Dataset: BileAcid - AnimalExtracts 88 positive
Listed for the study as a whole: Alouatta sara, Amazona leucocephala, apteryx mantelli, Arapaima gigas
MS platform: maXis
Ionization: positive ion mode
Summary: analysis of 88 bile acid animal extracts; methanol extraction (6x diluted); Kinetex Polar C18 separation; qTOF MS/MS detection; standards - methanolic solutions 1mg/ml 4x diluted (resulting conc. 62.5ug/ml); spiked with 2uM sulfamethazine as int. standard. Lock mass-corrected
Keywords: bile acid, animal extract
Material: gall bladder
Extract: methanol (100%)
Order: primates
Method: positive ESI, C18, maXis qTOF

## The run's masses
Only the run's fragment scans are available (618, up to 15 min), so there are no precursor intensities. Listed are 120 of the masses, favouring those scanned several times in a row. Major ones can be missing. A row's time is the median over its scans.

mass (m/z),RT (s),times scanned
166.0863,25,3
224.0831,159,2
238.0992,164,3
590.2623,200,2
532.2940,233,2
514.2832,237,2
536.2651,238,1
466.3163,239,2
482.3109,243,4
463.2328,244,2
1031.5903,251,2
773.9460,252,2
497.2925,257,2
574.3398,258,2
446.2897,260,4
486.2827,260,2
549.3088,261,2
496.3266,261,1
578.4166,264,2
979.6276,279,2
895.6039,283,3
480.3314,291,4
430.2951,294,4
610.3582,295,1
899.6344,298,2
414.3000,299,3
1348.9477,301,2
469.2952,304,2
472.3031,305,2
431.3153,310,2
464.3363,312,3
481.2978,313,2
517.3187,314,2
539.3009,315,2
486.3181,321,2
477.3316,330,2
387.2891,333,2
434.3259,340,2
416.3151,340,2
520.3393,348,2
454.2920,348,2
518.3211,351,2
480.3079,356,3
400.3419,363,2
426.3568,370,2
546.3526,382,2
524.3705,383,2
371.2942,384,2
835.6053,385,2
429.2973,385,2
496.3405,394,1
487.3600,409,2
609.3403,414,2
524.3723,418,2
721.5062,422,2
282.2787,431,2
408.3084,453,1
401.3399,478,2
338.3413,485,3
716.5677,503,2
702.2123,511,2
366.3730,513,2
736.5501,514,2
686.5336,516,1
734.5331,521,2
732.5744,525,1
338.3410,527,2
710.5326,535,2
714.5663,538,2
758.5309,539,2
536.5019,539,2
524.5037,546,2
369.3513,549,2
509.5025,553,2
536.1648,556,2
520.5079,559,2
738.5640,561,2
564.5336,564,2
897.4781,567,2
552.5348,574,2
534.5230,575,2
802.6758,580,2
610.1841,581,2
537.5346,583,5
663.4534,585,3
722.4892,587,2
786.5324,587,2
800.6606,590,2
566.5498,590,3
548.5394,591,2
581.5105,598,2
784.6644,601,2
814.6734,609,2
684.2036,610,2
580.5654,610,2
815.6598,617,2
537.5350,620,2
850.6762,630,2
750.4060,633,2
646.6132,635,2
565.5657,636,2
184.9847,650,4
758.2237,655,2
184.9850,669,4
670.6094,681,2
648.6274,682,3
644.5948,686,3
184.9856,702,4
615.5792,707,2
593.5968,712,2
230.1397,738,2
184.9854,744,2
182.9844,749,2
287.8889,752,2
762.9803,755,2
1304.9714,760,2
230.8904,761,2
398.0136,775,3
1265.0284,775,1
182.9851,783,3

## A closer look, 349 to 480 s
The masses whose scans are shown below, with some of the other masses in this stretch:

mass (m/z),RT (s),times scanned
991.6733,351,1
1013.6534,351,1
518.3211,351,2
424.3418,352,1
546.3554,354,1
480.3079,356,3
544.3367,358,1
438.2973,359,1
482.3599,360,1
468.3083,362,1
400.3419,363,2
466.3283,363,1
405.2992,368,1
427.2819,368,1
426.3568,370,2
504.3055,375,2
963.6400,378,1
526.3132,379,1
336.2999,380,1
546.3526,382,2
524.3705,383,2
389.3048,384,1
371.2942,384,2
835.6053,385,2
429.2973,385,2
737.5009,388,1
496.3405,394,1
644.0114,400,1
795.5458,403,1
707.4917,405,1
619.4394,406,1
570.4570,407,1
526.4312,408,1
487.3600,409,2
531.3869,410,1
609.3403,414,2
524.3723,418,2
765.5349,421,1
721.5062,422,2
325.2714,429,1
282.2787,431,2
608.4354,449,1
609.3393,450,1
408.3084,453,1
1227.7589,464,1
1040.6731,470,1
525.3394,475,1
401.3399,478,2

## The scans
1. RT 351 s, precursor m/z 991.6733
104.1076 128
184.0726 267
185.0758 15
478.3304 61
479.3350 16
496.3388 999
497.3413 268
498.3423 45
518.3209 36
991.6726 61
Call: Composition C48H101N2O14P2+; not identified further. Class: Glycerophospholipids.
Assigned peaks:
  991.6726: C48H101N2O14P2+ (precursor)
  496.3388: C24H51NO7P+
  478.3304: C31H44NO3+
  184.0726: C5H15NO4P+
  104.1076: C5H14NO+

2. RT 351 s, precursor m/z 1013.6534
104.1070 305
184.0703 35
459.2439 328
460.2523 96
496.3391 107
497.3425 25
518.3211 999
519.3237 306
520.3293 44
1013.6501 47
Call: Composition C48H100N2NaO14P2+; not identified further. Class: Glycerophospholipids.
Assigned peaks:
  1013.6501: C48H100N2NaO14P2+ (precursor)
  518.3211: C24H50NNaO7P+
  104.1070: C5H14NO+

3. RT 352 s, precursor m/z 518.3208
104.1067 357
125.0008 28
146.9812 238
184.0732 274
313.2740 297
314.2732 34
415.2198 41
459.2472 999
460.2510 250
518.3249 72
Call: Lipid LPC 16:0 (C24H50NO7P, [M+Na]+); chains and positions are not fixed.
Assigned peaks:
  518.3249: C24H50NNaO7P+ (precursor)
  459.2472: C21H41NaO7P+
  313.2740: C19H37O3+
  146.9812: C2H5NaO4P+
  104.1067: C5H14NO+

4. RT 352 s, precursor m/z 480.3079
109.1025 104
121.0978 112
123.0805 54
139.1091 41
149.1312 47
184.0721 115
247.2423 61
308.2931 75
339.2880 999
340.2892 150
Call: Composition C23H47NO7P+; not identified further. Class: Glycerophospholipids.
Assigned peaks:
  339.2880: C21H39O3+
  247.2423: C18H31+
  184.0721: C5H15NO4P+
  123.0805: C8H11O+

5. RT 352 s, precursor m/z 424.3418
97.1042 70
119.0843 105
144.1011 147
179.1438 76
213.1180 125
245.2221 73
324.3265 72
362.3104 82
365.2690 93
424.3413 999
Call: Composition C25H46NO4+; not identified further.

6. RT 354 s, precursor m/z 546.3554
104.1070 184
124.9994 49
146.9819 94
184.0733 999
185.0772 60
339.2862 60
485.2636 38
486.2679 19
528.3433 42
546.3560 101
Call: Probably LPC 20:3, C28H52NO7P, as [M+H]+.
Assigned peaks:
  546.3560: C28H53NO7P+ (precursor)
  528.3433: C28H51NO6P+
  184.0733: C5H15NO4P+
  124.9994: C2H6O4P+
  104.1070: C5H14NO+

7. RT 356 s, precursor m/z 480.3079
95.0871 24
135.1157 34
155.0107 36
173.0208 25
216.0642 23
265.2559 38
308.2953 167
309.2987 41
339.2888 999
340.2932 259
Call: Fragments are those of a lysophosphatidylethanolamine. Mass fits LPE 18:1, C23H46NO7P, as [M+H]+.
Assigned peaks:
  339.2888: C21H39O3+
  308.2953: C20H38NO+

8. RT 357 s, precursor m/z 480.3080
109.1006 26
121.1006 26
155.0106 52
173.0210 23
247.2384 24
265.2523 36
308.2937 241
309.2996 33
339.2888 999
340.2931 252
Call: Lipid: LPE 18:1 (C23H46NO7P, [M+H]+).
Assigned peaks:
  339.2888: C21H39O3+
  308.2937: C20H38NO+
  155.0106: C3H8O5P+

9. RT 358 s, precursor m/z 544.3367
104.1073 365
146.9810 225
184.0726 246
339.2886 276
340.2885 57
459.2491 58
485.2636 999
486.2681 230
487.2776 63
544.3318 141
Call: Likely formula C26H52NO7P ([M+Na]+, ion C26H52NNaO7P+). Class: Glycerophospholipids.
Assigned peaks:
  544.3318: C26H52NNaO7P+ (precursor)
  487.2776: C23H45NaO7P+
  485.2636: C23H43NaO7P+
  459.2491: C21H41NaO7P+
  339.2886: C21H39O3+
  146.9810: C2H5NaO4P+
  104.1073: C5H14NO+

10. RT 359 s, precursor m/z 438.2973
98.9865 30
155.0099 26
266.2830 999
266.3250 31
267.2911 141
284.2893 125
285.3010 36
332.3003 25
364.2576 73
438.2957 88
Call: [M+H]+ of C21H44NO6P. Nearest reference: LPE O-16:1; the fit is partial. (ether lysophosphatidylethanolamine).
Assigned peaks:
  438.2957: C21H45NO6P+ (precursor)
  266.2830: C18H36N+
  155.0099: C3H8O5P+

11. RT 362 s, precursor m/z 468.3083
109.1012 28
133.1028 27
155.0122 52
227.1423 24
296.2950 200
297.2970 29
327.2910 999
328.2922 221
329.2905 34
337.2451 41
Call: lysophosphatidylethanolamine; LPE 17:0; C22H46NO7P; [M+H]+.
Assigned peaks:
  296.2950: C19H38NO+

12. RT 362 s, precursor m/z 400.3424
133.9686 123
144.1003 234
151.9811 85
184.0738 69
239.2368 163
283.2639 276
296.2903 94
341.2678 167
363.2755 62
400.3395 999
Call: Composition C23H46NO4+; not identified further.

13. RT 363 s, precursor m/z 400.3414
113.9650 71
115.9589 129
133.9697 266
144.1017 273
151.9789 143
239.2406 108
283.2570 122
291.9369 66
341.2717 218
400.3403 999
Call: Composition C23H46NO4+; not identified further.

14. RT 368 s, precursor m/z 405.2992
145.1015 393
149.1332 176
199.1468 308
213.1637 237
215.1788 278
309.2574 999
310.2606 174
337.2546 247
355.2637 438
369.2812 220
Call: [M+H]+ of C25H40O4; best candidate, uncertain: methyl (3alpha)-3-hydroxy-12-oxocholan-24-oate, COC(=O)CCC(C)C1CCC2C3CCC4CC(O)CCC4(C)C3CC(=O)C12C.
Assigned peaks:
  355.2637: C24H35O2+
  309.2574: C23H33+
  215.1788: C16H23+
  213.1637: C16H21+
  149.1332: C11H17+
  145.1015: C11H13+
Structure candidates for C25H40O4 [M+H]+, most likely first:
  methyl (3alpha)-3-hydroxy-12-oxocholan-24-oate, COC(=O)CCC(C)C1CCC2C3CCC4CC(O)CCC4(C)C3CC(=O)C12C (0.52)
  COC1CCC2(C)C(CCC3C2CC(=O)C2(C)C(C(C)CCC(=O)O)CCC32)C1 (0.09)
  COC(=O)CCC(C)C1CCC2C3CCC4CCCCC4(C)C3C(O)C(=O)C12C (0.08)
  COC(=O)CCC(C)C1CCC2C3C(=O)CC4CC(O)CCC4(C)C3CCC12C (0.04)
  something else (0.27)

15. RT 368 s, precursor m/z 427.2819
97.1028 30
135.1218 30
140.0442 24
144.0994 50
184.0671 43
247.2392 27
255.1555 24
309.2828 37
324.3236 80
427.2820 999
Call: Elutes with scan 14, and the two masses fit one molecule, C25H40O4, as [M+H]+ there and [M+Na]+ here. So this ion is probably C25H40NaO4+.

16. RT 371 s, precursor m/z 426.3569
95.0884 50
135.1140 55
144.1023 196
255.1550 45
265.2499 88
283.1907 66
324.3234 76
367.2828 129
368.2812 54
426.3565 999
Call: Composition C25H48NO4+; not identified further.

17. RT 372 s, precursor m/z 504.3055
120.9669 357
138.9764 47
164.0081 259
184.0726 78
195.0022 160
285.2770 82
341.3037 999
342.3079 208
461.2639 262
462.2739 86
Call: Probably LPE 18:0, C23H48NO7P, as [M+Na]+.
Assigned peaks:
  461.2639: C21H43NaO7P+
  341.3037: C21H41O3+
  195.0022: C3H9NaO6P+
  164.0081: C2H8NNaO4P+

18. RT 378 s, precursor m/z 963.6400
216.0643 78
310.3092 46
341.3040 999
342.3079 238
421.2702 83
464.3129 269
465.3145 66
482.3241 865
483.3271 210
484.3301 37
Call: Elutes with scan 17, and the two masses fit one molecule, C23H48NO7P, as [M+Na]+ there and [2M+H]+ here. The ion is then C46H97N2O14P2+.
Assigned peaks:
  464.3129: C23H47NO6P+
  341.3040: C21H41O3+
  310.3092: C20H40NO+
  216.0643: C12H10NO3+

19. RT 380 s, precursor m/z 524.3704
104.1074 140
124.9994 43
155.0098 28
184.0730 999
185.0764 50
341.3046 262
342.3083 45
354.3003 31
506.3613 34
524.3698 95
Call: Level 3: LPC 18:0 | C26H54NO7P | [M+H]+.
Assigned peaks:
  524.3698: C26H55NO7P+ (precursor)
  341.3046: C21H41O3+
  184.0730: C5H15NO4P+
  124.9994: C2H6O4P+
  104.1074: C5H14NO+

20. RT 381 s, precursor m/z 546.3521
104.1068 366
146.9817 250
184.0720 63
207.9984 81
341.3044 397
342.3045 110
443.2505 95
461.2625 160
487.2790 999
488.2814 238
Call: Appears at about the same time as scan 19, and the two masses fit one molecule, C26H54NO7P, as [M+H]+ there and [M+Na]+ here. Tentative: LPC 18:0 (C26H54NO7P, [M+Na]+). The spectrum gives chain length, not branching or attachment site. Compound class: lysophosphatidylcholine.
Assigned peaks:
  487.2790: C23H45NaO7P+
  341.3044: C21H41O3+
  146.9817: C2H5NaO4P+
  104.1068: C5H14NO+

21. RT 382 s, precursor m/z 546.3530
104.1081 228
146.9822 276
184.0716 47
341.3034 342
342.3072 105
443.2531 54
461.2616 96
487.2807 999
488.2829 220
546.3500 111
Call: Elutes with scan 19, and together they fit one molecule, C26H54NO7P, as [M+H]+ there and [M+Na]+ here. A weak lead: LPC 18:0, C26H54NO7P, [M+Na]+.

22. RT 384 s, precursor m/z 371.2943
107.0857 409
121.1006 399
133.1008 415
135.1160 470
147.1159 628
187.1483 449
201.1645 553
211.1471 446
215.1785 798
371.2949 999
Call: [M+H-2H2O]+ of C25H42O4; probably Methyl Deoxycholate, COC(=O)CCC(C)C1CCC2C3CCC4CC(O)CCC4(C)C3CC(O)C12C or a near isomer. Class: Steroids and steroid derivatives.
Assigned peaks:
  371.2949: C25H39O2+ (precursor)
  215.1785: C16H23+
  211.1471: C16H19+
  187.1483: C14H19+
  147.1159: C11H15+
  135.1160: C10H15+
  133.1008: C10H13+
  121.1006: C9H13+
  107.0857: C8H11+
Structure candidates, most likely first:
  Methyl Deoxycholate, COC(=O)CCC(C)C1CCC2C3CCC4CC(O)CCC4(C)C3CC(O)C12C as [M+H-2H2O]+ (0.47)
  COC(=O)CCC(C)C1CCC2C3C(O)CC4CC(O)CCC4(C)C3CCC12C as [M+H-2H2O]+ (0.06)
  COC(=O)CCC(C)C1CCC2C3CCC4C=CCCC4(C)C3CC(O)C12C as [M+H-H2O]+ (0.05)
  COC(=O)CCC(C)C1CCC2C3CCC4CC(O)CCC4(C)C3C(O)CC12C as [M+H-2H2O]+ (0.05)
  CC(CCC(=O)O)C1(C)CCC2C3C(O)CC4CC(O)CCC4(C)C3CCC21C as [M+H-2H2O]+ (0.03)
  something else (0.34)

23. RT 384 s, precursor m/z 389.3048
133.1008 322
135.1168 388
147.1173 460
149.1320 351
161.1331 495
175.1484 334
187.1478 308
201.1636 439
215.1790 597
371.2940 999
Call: Appears at about the same time as scan 22, and together they fit one molecule, C25H42O4, as [M+H-2H2O]+ there and [M+H-H2O]+ here. That would make the ion C25H41O3+.
Assigned peaks:
  371.2940: C25H39O2+
  215.1790: C16H23+
  201.1636: C15H21+
  187.1478: C14H19+
  175.1484: C13H19+
  161.1331: C12H17+
  149.1320: C11H17+
  147.1173: C11H15+
  135.1168: C10H15+
  133.1008: C10H13+
Structure candidates for C25H42O4 [M+H-H2O]+, most likely first:
  Methyl Deoxycholate, COC(=O)CCC(C)C1CCC2C3CCC4CC(O)CCC4(C)C3CC(O)C12C (0.23)
  COC1CCC2(C)C(CCC3C2CC(O)C2(C)C(C(C)CCC(=O)O)CCC32)C1 (0.03)
  something else (0.74)

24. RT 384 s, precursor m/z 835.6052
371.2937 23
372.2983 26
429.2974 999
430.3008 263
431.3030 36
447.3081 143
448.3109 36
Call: Elutes with scan 22, and the two masses fit one molecule, C25H42O4, as [M+H-2H2O]+ there and [2M+Na]+ here. The ion is then C50H84NaO8+.
Assigned peaks:
  447.3081: C25H44NaO5+
  429.2974: C25H42NaO4+

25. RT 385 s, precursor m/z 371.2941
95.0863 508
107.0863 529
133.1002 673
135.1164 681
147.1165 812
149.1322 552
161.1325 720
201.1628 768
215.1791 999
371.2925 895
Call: Composition C25H39O2+; not identified further. Class: Steroids and steroid derivatives.
Assigned peaks:
  371.2925: C25H39O2+ (precursor)
  215.1791: C16H23+
  201.1628: C15H21+
  161.1325: C12H17+
  149.1322: C11H17+
  147.1165: C11H15+
  135.1164: C10H15+
  133.1002: C10H13+
  107.0863: C8H11+
  95.0863: C7H11+

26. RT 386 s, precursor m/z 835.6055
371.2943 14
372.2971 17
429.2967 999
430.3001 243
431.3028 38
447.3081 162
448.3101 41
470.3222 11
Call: Appears at about the same time as scan 22, and together they fit one molecule, C25H42O4, as [M+H-2H2O]+ there and [2M+Na]+ here. That would make the ion C50H84NaO8+.
Assigned peaks:
  447.3081: C25H44NaO5+
  429.2967: C25H42NaO4+

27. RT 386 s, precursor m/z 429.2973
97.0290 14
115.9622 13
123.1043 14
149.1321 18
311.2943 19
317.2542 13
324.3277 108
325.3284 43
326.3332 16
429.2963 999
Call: Small ions: 149.1321 C11H17+.

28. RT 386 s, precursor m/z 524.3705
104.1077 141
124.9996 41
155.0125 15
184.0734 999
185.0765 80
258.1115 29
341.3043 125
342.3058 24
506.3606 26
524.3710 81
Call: LPC 18:0, C26H54NO7P, [M+H]+; lysophosphatidylcholine by its class-specific fragments.
Assigned peaks:
  524.3710: C26H55NO7P+ (precursor)
  341.3043: C21H41O3+
  184.0734: C5H15NO4P+
  124.9996: C2H6O4P+
  104.1077: C5H14NO+

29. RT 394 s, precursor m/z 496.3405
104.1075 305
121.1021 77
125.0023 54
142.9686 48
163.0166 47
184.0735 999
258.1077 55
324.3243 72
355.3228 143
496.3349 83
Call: Composition C24H51NO7P+; not identified further. Class: Glycerophospholipids.
Assigned peaks:
  496.3349: C24H51NO7P+ (precursor)
  184.0735: C5H15NO4P+
  104.1075: C5H14NO+

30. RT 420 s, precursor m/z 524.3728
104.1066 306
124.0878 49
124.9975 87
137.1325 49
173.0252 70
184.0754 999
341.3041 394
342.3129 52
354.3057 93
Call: Composition C26H55NO7P+; not identified further. Class: Glycerophospholipids.
Assigned peaks:
  341.3041: C21H41O3+
  184.0754: C12H10NO+
  137.1325: C10H17+
  104.1066: C5H14NO+

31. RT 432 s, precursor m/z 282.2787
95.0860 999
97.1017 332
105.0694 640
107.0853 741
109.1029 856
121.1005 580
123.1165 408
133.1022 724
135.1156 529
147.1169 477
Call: Composition C18H36NO+; not identified further.
Assigned peaks:
  147.1169: C11H15+
  135.1156: C10H15+
  123.1165: C9H15+
  121.1005: C9H13+
  107.0853: C8H11+
  105.0694: C8H9+
  97.1017: C7H13+
  95.0860: C7H11+

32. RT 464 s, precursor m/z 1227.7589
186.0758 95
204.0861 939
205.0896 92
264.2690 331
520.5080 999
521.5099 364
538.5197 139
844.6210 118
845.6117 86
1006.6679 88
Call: Composition C60H111N2O23+; not identified further. Much of the strong signal is not assigned to this ion.

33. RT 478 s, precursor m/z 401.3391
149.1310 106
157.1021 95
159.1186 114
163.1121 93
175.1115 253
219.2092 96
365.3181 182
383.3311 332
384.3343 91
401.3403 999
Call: Likely formula C27H44O2 ([M+H]+, ion C27H45O2+). Class: Steroids and steroid derivatives.
Assigned peaks:
  401.3403: C27H45O2+ (precursor)
  383.3311: C27H43O+
  175.1115: C12H15O+
  163.1121: C11H15O+

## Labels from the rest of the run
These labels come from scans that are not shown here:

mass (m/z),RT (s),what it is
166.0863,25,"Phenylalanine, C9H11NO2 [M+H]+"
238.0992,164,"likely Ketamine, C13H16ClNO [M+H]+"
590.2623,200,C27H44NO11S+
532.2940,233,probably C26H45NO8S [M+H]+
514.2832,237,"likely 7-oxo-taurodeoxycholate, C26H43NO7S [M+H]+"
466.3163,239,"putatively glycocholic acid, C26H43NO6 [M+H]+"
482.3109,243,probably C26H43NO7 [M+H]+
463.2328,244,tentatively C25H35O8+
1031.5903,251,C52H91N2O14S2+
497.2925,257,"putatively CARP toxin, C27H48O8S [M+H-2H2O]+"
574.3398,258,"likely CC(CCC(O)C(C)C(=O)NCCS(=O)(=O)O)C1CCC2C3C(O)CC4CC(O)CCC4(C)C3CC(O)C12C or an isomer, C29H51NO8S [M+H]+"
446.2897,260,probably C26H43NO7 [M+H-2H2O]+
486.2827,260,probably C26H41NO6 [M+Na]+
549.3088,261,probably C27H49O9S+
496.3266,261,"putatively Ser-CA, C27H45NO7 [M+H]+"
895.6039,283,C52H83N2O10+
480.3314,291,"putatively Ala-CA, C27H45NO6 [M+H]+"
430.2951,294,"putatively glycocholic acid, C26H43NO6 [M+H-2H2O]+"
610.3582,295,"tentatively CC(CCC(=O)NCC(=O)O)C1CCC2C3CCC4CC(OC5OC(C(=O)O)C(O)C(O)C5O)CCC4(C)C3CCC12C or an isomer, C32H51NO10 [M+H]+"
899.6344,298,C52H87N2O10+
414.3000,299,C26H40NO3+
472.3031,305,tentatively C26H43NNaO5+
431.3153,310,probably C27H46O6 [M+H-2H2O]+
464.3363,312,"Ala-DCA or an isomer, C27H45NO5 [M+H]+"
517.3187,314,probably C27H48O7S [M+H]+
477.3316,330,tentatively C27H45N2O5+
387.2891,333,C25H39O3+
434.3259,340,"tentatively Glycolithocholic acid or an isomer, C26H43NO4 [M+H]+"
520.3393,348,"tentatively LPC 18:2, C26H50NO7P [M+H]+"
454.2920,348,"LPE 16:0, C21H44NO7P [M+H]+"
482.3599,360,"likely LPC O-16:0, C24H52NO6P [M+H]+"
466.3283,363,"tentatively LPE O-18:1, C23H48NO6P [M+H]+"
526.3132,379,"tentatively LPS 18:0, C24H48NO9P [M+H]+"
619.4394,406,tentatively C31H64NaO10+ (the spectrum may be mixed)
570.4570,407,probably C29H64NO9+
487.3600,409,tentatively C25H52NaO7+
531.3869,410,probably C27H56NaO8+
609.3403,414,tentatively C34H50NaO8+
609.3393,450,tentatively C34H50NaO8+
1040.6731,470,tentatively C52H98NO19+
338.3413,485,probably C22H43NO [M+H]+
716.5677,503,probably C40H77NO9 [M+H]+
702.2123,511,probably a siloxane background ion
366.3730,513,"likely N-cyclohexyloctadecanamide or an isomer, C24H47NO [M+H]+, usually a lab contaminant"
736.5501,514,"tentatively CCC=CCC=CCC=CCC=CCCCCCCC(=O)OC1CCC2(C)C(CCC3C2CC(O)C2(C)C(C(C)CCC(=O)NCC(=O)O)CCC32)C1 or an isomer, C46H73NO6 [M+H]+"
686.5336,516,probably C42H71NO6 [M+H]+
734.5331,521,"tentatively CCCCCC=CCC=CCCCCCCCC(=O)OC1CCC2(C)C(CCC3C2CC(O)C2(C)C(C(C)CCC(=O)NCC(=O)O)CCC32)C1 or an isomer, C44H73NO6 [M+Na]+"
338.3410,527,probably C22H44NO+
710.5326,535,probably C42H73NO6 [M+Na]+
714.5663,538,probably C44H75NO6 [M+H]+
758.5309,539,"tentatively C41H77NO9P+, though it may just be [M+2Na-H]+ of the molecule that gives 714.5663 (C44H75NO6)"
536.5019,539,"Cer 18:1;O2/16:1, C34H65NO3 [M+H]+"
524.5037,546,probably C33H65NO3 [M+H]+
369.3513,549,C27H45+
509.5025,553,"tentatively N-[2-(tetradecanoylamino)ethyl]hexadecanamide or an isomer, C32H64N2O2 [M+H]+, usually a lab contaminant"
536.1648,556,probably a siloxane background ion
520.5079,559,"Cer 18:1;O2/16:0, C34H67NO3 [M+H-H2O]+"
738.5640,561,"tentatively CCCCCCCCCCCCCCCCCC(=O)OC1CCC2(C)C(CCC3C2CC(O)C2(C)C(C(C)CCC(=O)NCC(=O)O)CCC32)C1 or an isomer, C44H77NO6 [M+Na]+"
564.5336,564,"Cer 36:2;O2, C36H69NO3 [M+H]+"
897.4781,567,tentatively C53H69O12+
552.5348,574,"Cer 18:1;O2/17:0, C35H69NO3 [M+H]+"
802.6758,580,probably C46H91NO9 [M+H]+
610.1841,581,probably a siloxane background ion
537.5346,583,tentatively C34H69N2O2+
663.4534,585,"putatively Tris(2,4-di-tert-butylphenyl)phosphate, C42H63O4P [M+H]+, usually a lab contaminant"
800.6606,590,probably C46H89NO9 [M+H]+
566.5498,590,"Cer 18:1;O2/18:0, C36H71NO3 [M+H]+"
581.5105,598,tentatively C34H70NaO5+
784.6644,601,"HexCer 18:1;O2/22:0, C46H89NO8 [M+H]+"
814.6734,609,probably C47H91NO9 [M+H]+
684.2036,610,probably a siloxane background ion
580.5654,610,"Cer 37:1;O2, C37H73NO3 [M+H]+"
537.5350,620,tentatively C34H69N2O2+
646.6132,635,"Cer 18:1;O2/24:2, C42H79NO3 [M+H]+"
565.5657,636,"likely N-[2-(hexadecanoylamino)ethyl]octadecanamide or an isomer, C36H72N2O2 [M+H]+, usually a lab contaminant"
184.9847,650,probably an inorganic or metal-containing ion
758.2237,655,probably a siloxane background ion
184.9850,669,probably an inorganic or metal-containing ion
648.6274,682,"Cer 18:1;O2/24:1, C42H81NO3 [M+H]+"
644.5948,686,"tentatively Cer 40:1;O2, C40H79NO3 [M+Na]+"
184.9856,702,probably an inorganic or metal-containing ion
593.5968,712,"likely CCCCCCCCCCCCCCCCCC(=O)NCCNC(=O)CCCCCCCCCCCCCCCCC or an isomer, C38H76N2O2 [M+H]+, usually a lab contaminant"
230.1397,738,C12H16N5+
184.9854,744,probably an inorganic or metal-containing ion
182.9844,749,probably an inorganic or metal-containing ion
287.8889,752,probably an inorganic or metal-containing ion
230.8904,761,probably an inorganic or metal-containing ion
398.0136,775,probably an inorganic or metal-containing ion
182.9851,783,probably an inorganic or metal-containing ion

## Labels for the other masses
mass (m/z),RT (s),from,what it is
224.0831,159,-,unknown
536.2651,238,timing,probably [M+Na]+ of the molecule that gives 514.2832 (likely 7-oxo-taurodeoxycholate)
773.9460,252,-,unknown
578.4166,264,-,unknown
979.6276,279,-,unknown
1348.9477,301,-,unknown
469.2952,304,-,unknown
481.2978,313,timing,probably [M+H-2H2O]+ of the molecule that gives 517.3187 (C27H48O7S)
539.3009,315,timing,probably [M+Na]+ of the molecule that gives 517.3187 (C27H48O7S)
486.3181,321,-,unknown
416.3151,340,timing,probably [M+H-H2O]+ of the molecule that gives 434.3259 (tentatively Glycolithocholic acid or an isomer)
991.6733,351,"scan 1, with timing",probably [2M+H]+ of the molecule that gives 518.3211 (LPC 16:0)
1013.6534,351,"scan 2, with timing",probably [2M+Na]+ of the molecule that gives 518.3211 (LPC 16:0)
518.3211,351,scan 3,"LPC 16:0, C24H50NO7P [M+Na]+"
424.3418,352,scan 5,probably C25H46NO4+
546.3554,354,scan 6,"likely LPC 20:3, C28H52NO7P [M+H]+"
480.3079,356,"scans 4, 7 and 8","LPE 18:1, C23H46NO7P [M+H]+"
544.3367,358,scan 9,probably C26H52NO7P [M+Na]+
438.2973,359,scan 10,"tentatively LPE O-16:1 or an isomer, C21H44NO6P [M+H]+"
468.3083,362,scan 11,"LPE 17:0, C22H46NO7P [M+H]+"
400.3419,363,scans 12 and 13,probably C23H46NO4+
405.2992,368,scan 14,"tentatively methyl (3alpha)-3-hydroxy-12-oxocholan-24-oate, C25H40O4 [M+H]+"
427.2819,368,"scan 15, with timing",probably [M+Na]+ of the molecule that gives 405.2992 (C25H40O4)
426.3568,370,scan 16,probably C25H48NO4+
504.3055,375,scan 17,"likely LPE 18:0, C23H48NO7P [M+Na]+"
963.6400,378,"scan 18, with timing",probably [2M+H]+ of the molecule that gives 504.3055 (likely LPE 18:0)
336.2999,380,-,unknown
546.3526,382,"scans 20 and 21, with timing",probably [M+Na]+ of the molecule that gives 524.3705 (LPC 18:0)
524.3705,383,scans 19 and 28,"LPC 18:0, C26H54NO7P [M+H]+"
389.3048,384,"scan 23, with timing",probably [M+H-H2O]+ of the molecule that gives 371.2942 (likely Methyl Deoxycholate or an isomer)
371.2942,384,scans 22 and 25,"likely Methyl Deoxycholate or an isomer, C25H42O4 [M+H-2H2O]+"
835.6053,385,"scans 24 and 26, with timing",probably [2M+Na]+ of the molecule that gives 371.2942 (likely Methyl Deoxycholate or an isomer)
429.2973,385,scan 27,unknown
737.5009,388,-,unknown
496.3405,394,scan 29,C24H51NO7P+
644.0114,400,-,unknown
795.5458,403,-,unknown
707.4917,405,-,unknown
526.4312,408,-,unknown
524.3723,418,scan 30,C26H55NO7P+
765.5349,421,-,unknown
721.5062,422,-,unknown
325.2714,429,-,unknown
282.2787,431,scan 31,C18H36NO+
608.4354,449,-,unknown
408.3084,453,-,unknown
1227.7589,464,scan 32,probably C60H111N2O23+ (the spectrum may be mixed)
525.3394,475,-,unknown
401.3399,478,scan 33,probably C27H44O2 [M+H]+
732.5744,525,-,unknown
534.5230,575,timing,probably [M+H-H2O]+ of the molecule that gives 552.5348 (Cer 18:1;O2/17:0)
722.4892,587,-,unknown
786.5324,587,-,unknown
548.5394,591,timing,probably [M+H-H2O]+ of the molecule that gives 566.5498 (Cer 18:1;O2/18:0)
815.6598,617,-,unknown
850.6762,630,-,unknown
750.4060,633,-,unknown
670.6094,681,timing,probably [M+Na]+ of the molecule that gives 648.6274 (Cer 18:1;O2/24:1)
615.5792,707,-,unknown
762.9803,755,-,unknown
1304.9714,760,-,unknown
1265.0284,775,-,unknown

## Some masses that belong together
- At 237 s, 2 masses probably come from one molecule, likely 7-oxo-taurodeoxycholate (C26H43NO7S): 514.2832 [M+H]+ and 536.2651 [M+Na]+.
- At 314 s, 3 masses probably come from one molecule, C27H48O7S: 517.3187 [M+H]+, 539.3009 [M+Na]+ and 481.2978 [M+H-2H2O]+.
- At 340 s, 2 masses probably come from one molecule, tentatively Glycolithocholic acid or an isomer (C26H43NO4): 434.3259 [M+H]+ and 416.3151 [M+H-H2O]+.
- At 351 s, 3 masses probably come from one molecule, LPC 16:0 (C24H50NO7P): 518.3211 [M+Na]+, 991.6733 [2M+H]+ and 1013.6534 [2M+Na]+.
- At 368 s, 2 masses probably come from one molecule, tentatively methyl (3alpha)-3-hydroxy-12-oxocholan-24-oate (C25H40O4): 405.2992 [M+H]+ and 427.2819 [M+Na]+.
- At 375 s, 2 masses probably come from one molecule, likely LPE 18:0 (C23H48NO7P): 504.3055 [M+Na]+ and 963.6400 [2M+H]+.
- At 383 s, 2 masses probably come from one molecule, LPC 18:0 (C26H54NO7P): 524.3705 [M+H]+ and 546.3526 [M+Na]+.
- At 384 s, 3 masses probably come from one molecule, likely Methyl Deoxycholate or an isomer (C25H42O4): 371.2942 [M+H-2H2O]+, 389.3048 [M+H-H2O]+ and 835.6053 [2M+Na]+.
- At 574 s, 2 masses probably come from one molecule, Cer 18:1;O2/17:0 (C35H69NO3): 552.5348 [M+H]+ and 534.5230 [M+H-H2O]+.
- At 590 s, 2 masses probably come from one molecule, Cer 18:1;O2/18:0 (C36H71NO3): 566.5498 [M+H]+ and 548.5394 [M+H-H2O]+.
- At 682 s, 2 masses probably come from one molecule, Cer 18:1;O2/24:1 (C42H81NO3): 648.6274 [M+H]+ and 670.6094 [M+Na]+.